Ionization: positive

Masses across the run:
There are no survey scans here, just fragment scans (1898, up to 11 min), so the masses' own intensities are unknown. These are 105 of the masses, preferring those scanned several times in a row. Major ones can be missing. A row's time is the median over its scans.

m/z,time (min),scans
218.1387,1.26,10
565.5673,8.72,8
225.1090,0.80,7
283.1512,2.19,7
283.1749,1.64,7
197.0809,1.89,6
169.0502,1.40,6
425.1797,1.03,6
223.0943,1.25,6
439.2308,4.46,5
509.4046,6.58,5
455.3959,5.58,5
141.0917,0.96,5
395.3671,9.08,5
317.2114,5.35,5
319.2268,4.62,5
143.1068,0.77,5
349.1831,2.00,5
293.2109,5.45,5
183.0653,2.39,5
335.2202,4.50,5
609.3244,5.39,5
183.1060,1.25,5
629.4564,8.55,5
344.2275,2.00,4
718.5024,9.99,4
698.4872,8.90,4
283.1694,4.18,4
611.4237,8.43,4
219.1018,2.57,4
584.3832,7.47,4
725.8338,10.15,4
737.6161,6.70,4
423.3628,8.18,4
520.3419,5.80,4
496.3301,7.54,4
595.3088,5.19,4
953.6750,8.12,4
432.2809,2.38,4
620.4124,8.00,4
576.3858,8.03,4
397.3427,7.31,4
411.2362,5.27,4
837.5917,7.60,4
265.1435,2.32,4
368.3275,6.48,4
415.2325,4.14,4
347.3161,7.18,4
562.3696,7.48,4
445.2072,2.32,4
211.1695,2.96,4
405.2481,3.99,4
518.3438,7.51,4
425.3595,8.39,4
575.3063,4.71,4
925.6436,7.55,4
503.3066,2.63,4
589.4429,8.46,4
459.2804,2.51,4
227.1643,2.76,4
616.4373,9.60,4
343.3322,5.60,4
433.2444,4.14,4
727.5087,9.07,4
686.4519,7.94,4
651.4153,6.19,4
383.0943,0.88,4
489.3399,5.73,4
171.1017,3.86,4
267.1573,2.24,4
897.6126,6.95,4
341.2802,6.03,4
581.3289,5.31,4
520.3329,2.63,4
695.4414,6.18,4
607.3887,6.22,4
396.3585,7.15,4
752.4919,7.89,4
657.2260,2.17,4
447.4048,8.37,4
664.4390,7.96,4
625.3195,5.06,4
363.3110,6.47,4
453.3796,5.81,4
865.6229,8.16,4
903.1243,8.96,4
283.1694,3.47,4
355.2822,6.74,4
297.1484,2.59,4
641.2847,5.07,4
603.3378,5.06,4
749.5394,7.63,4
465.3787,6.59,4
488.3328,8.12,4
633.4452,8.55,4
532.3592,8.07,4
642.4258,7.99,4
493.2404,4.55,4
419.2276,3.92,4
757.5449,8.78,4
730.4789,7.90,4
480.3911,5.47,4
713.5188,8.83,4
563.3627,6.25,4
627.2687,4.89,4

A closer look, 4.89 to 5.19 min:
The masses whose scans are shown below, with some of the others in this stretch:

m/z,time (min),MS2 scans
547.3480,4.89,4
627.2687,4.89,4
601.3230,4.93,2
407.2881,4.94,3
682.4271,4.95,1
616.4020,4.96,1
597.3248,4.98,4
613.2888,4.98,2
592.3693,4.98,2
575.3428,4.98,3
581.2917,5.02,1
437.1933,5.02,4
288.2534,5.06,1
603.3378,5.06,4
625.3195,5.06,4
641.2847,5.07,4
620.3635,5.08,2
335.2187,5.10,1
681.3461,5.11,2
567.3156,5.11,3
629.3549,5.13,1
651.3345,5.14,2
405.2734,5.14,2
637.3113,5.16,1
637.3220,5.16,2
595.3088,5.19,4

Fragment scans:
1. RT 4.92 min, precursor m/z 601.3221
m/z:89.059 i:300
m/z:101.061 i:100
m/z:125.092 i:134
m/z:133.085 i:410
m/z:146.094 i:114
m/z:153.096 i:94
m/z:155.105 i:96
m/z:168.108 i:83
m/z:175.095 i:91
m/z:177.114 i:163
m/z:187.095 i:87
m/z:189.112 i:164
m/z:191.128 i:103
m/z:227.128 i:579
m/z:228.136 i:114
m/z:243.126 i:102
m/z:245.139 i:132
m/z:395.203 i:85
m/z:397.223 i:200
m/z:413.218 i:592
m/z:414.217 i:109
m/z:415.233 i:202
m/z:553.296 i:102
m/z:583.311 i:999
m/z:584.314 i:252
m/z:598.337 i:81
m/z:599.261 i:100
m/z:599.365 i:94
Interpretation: Ion formula probably C30H49O12+.
Annotated peaks:
- m/z 583.311 C30H47O11+ loss of H2O
- m/z 415.233 C21H35O8+
- m/z 413.218 C21H33O8+
- m/z 397.223 C21H33O7+
- m/z 227.128 C12H19O4+
- m/z 191.128 C9H19O4+
- m/z 189.112 C9H17O4+
- m/z 187.095 C9H15O4+
- m/z 89.059 C4H9O2+

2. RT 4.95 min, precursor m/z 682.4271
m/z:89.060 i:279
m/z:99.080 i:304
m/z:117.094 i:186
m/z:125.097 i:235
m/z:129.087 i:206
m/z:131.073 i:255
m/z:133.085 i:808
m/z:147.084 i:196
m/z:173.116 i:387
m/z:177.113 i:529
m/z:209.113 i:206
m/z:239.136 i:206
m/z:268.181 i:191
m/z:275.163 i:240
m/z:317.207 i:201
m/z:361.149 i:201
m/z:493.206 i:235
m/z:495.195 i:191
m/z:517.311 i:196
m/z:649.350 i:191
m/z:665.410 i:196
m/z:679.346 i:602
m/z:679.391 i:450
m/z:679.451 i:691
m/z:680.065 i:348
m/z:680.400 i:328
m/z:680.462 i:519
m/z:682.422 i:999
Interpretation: By mass alone: 99.080 C6H11O+, 89.060 C4H9O2+. Possible markers: 89.060 (polyethylene glycol unit). Formula: undetermined. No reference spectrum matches.

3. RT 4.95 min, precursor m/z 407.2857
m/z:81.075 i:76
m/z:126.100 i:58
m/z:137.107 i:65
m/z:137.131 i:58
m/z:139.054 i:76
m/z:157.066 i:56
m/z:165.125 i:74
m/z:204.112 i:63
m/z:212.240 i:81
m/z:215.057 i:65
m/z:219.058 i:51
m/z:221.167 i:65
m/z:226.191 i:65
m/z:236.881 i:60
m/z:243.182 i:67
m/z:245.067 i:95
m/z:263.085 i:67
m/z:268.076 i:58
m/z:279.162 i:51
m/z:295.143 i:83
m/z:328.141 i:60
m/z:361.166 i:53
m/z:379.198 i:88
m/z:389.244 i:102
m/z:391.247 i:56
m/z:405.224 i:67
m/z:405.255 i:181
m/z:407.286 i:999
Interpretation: Ion formula probably C21H40N2NaO4+. Another ion of the same compound would help confirm this.

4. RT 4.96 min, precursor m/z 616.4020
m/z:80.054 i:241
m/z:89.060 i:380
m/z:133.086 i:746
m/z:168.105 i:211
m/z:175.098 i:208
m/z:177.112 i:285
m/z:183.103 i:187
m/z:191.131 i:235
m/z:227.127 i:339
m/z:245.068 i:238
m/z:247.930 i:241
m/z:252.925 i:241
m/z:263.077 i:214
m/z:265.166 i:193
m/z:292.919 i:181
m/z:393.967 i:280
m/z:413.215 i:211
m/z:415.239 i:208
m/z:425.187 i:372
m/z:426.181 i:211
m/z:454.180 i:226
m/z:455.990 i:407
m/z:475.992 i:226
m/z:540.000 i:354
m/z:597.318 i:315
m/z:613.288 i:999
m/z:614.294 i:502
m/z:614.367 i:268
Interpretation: By mass alone: 133.086 C6H13O3+, 89.060 C4H9O2+. Possible markers: 133.086 (polyethylene glycol unit), 89.060 (polyethylene glycol unit). Formula: undetermined. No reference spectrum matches.

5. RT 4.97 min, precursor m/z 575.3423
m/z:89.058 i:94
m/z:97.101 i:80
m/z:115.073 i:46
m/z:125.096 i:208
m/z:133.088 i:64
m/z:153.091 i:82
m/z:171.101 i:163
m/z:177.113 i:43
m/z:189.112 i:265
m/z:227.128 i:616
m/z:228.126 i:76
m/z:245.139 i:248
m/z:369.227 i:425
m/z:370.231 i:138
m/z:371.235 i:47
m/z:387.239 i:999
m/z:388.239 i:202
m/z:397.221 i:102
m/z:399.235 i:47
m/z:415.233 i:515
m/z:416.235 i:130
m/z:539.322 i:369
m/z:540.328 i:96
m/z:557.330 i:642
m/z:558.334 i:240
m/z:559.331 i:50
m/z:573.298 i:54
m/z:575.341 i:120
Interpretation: Ion formula probably C29H51O11+.
Annotated peaks:
- m/z 575.341 C29H51O11+ (precursor)
- m/z 557.330 C29H49O10+ loss of H2O
- m/z 539.322 C29H47O9+ loss of 2 H2O
- m/z 415.233 C21H35O8+
- m/z 397.221 C21H33O7+
- m/z 387.239 C20H35O7+
- m/z 369.227 C20H33O6+
- m/z 245.139 C12H21O5+
- m/z 227.128 C12H19O4+
- m/z 189.112 C9H17O4+
- m/z 171.101 C9H15O3+
- m/z 153.091 C9H13O2+
- m/z 125.096 C8H13O+
- m/z 97.101 C7H13+

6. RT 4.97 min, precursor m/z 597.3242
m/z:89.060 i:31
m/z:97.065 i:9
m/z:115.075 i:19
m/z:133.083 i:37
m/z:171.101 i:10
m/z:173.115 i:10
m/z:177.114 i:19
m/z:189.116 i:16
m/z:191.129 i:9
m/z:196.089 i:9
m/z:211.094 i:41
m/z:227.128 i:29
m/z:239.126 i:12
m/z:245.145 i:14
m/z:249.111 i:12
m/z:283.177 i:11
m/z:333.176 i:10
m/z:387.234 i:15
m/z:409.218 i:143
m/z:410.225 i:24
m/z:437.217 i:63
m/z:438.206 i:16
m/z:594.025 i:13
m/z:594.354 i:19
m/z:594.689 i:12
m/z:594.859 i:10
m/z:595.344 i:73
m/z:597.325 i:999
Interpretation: Ion formula probably C29H50NaO11+.
Annotated peaks:
- m/z 597.325 C29H50NaO11+ (precursor)
- m/z 409.218 C20H34NaO7+
- m/z 387.234 C18H36NaO7+
- m/z 249.111 C14H17O4+
- m/z 239.126 C11H20NaO4+
- m/z 227.128 C12H19O4+
- m/z 211.094 C9H16NaO4+
- m/z 171.101 C9H15O3+
- m/z 115.075 C6H11O2+
- m/z 97.065 C6H9O+
- m/z 89.060 C4H9O2+

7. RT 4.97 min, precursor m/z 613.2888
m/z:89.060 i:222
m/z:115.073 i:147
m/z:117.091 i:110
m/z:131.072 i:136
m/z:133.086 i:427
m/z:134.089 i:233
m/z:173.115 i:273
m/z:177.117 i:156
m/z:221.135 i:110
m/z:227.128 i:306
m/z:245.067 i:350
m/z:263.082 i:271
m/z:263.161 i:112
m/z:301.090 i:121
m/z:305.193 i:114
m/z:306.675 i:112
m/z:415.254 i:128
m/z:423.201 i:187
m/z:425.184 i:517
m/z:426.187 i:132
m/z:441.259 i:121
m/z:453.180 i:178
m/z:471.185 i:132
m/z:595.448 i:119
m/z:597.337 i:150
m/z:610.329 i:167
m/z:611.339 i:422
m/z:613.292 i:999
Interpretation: By mass alone: 133.086 C6H13O3+, 117.091 C6H13O2+, 89.060 C4H9O2+. Possible markers: 133.086 (polyethylene glycol unit), 89.060 (polyethylene glycol unit). Formula: undetermined. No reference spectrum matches.

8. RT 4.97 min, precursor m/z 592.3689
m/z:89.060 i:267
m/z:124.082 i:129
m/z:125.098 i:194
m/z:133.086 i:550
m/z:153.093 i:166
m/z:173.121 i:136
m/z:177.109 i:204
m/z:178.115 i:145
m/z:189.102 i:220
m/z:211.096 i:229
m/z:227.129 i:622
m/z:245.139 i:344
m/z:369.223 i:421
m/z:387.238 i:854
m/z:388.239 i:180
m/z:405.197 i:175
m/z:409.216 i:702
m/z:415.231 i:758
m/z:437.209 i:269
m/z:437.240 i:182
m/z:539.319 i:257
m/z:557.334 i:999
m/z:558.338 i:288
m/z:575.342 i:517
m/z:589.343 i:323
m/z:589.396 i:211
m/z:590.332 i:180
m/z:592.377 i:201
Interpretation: Ion formula C29H54NO11+; adduct and structure open.

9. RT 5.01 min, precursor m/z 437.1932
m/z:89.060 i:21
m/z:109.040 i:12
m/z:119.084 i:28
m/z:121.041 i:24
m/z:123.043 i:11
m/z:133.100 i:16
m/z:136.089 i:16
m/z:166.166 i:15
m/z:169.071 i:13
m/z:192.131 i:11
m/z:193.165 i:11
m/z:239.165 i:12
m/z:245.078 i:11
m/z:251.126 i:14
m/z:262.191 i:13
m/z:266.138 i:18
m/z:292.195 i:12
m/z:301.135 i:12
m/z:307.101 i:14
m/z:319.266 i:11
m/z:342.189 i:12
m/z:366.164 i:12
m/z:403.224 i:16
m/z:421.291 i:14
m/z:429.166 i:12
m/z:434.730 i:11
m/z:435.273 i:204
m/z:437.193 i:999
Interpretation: Ion formula probably C24H30NaO6+. A better scan would help confirm this.

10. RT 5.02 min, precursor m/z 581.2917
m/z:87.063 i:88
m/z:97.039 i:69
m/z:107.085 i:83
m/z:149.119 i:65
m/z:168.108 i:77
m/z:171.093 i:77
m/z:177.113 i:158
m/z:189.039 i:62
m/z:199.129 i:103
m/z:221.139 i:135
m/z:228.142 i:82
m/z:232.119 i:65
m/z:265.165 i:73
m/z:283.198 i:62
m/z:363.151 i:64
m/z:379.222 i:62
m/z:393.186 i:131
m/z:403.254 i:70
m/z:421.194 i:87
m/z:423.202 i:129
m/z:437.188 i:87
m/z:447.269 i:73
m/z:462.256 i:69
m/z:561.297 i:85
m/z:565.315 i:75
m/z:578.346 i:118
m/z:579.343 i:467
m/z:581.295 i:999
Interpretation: By mass alone: 107.085 C8H11+, 97.039 C4H5N2O+. Formula: undetermined. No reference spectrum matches.

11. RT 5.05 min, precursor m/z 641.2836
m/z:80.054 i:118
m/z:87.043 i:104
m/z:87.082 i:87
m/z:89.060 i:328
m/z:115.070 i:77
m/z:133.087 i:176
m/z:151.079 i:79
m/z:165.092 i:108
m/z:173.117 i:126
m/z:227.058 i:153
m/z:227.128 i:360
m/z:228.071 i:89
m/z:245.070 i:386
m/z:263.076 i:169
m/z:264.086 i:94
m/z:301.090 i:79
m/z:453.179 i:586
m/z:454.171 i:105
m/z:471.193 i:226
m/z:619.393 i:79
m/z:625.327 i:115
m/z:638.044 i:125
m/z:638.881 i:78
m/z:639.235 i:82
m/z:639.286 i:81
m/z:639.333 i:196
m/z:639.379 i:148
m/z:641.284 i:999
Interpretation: By mass alone: 89.060 C4H9O2+, 87.043 C4H7O2+. Possible markers: 89.060 (polyethylene glycol unit). Formula: undetermined. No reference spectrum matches.

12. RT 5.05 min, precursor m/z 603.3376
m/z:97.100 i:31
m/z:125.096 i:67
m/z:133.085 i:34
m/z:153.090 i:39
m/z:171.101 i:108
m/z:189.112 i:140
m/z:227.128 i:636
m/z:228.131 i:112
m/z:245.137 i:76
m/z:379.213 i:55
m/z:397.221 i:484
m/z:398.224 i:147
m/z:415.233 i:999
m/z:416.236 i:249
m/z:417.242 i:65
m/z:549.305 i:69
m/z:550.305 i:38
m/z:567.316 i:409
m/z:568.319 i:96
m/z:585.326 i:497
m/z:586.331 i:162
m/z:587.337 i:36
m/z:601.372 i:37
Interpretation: Ion formula probably C30H51O12+.
Annotated peaks:
- m/z 585.326 C30H49O11+ loss of H2O
- m/z 567.316 C30H47O10+ loss of 2 H2O
- m/z 549.305 C30H45O9+ loss of 3 H2O
- m/z 415.233 C21H35O8+
- m/z 397.221 C21H33O7+
- m/z 245.137 C12H21O5+
- m/z 227.128 C12H19O4+
- m/z 189.112 C9H17O4+
- m/z 171.101 C9H15O3+
- m/z 125.096 C8H13O+

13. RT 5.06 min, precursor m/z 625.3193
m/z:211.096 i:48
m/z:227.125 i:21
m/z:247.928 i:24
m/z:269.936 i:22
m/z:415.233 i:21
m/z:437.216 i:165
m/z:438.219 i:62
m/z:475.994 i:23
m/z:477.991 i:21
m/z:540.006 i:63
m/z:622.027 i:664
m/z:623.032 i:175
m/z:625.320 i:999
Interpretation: Ion formula probably C30H50NaO12+. Another ion of the same compound would help confirm this.

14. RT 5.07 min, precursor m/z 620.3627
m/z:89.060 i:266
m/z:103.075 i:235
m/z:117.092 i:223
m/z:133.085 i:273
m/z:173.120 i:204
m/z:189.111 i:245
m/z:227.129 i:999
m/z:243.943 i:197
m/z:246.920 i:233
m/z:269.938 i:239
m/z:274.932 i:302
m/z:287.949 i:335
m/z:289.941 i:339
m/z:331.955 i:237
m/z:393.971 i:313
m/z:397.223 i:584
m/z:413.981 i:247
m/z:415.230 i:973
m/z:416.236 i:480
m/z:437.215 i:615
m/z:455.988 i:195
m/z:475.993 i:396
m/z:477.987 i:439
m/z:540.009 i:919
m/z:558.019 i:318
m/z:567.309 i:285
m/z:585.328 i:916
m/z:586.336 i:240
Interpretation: Ion formula probably C30H54NO12+. Much of the strong signal is not assigned to this ion.

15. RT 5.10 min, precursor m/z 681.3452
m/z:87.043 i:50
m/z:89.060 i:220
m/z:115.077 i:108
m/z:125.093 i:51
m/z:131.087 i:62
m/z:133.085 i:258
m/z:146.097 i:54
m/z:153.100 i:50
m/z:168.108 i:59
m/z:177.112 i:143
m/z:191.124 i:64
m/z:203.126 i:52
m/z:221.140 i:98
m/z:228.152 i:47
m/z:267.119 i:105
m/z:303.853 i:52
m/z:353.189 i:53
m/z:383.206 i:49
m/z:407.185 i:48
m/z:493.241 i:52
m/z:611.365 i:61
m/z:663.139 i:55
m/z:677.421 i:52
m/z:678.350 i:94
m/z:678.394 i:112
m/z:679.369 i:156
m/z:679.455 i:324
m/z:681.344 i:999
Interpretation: Ion formula probably C33H54NaO13+.

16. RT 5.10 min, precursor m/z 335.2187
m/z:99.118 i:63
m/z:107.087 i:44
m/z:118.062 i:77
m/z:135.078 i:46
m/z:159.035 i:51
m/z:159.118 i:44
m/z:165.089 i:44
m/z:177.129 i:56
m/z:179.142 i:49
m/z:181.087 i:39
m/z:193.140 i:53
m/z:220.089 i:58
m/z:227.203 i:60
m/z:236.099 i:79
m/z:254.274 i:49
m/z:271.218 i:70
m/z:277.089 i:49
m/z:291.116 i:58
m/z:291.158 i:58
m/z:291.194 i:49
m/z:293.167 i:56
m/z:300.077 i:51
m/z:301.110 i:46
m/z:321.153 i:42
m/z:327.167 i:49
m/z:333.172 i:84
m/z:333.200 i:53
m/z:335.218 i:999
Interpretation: Ion formula probably C18H32NaO4+. A better scan would help confirm this.

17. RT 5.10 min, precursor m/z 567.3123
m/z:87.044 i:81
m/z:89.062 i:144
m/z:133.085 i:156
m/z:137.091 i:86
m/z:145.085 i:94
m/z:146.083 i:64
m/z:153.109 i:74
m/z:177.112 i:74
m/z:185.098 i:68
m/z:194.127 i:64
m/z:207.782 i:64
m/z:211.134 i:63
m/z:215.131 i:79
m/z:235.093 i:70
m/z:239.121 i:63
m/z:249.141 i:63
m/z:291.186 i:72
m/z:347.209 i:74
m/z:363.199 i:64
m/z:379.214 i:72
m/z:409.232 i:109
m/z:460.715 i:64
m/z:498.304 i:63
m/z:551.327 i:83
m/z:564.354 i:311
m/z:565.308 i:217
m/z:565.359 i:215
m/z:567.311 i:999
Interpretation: Ion formula probably C28H48NaO10+. A better scan would help confirm this.

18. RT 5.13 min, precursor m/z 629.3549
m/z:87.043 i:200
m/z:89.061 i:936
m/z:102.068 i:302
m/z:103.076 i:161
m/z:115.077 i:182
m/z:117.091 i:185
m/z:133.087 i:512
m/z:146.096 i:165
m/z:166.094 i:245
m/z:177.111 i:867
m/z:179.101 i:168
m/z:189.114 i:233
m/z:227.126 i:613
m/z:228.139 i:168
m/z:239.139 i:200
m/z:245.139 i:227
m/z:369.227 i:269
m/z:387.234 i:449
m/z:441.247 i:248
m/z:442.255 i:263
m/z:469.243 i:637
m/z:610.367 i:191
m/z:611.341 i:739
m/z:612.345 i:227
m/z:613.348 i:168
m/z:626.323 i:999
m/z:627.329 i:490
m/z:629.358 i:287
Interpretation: By mass alone: 146.096 C10H12N+, 117.091 C6H13O2+, 87.043 C4H7O2+. Formula: undetermined. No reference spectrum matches.

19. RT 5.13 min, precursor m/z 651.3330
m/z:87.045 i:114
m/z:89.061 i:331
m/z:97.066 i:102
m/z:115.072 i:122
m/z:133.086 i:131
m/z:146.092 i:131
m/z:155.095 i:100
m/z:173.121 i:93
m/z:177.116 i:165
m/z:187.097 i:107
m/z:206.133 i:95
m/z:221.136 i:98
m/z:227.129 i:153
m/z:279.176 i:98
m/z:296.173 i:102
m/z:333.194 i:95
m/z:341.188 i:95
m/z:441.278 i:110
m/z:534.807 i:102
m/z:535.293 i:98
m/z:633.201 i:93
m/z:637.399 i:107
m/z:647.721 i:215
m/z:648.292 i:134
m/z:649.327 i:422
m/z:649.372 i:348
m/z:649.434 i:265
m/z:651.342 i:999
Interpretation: By mass alone: 146.092 C5H12N3O2+, 133.086 C6H13O3+, 87.045 C4H7O2+. Possible markers: 133.086 (polyethylene glycol unit). Formula: undetermined. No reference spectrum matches.

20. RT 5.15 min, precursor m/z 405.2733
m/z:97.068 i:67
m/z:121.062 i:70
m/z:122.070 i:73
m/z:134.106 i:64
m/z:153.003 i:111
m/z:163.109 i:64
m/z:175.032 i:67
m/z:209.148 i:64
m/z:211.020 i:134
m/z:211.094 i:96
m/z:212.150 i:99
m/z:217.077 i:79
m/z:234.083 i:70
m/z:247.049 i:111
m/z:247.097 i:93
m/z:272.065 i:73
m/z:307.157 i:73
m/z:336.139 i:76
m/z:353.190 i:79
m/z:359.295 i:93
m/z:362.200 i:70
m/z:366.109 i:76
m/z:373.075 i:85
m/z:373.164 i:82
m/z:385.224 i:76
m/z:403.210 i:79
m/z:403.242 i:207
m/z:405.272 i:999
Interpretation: Ion formula probably C21H38N2NaO4+. Another ion of the same compound would help confirm this.

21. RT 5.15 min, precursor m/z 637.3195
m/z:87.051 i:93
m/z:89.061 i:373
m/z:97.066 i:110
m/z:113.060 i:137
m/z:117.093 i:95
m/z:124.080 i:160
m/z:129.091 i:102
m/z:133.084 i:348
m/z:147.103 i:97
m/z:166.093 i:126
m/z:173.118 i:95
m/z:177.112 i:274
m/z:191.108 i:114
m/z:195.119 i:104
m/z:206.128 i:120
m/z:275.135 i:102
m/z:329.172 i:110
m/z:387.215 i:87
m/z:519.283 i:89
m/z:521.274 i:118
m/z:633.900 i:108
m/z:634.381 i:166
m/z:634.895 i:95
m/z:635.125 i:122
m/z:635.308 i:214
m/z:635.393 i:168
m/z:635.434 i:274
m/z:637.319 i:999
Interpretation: By mass alone: 129.091 C7H13O2+, 113.060 C6H9O2+. Formula: undetermined. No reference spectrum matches.

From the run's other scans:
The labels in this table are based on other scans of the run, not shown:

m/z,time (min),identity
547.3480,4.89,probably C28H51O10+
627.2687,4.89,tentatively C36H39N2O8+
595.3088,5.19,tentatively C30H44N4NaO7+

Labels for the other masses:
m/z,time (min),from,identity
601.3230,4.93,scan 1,tentatively C30H49O12+
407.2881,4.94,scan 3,tentatively C21H40N2NaO4+
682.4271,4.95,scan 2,no label
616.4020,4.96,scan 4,no label
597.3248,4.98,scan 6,tentatively C29H50NaO11+
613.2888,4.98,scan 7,no label
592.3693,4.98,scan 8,probably C29H54NO11+
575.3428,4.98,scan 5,tentatively C29H51O11+
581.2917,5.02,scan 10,no label
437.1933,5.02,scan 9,tentatively C24H30NaO6+
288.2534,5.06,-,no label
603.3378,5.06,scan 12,tentatively C30H51O12+
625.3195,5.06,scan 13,tentatively C30H50NaO12+
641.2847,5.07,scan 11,no label
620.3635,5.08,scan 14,tentatively C30H54NO12+ (the spectrum may be mixed)
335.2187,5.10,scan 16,tentatively C18H32NaO4+
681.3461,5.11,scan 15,tentatively C33H54NaO13+
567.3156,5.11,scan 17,tentatively C28H48NaO10+
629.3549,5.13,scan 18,no label
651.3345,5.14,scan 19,no label
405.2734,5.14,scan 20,tentatively C21H38N2NaO4+
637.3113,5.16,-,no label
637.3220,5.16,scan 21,no label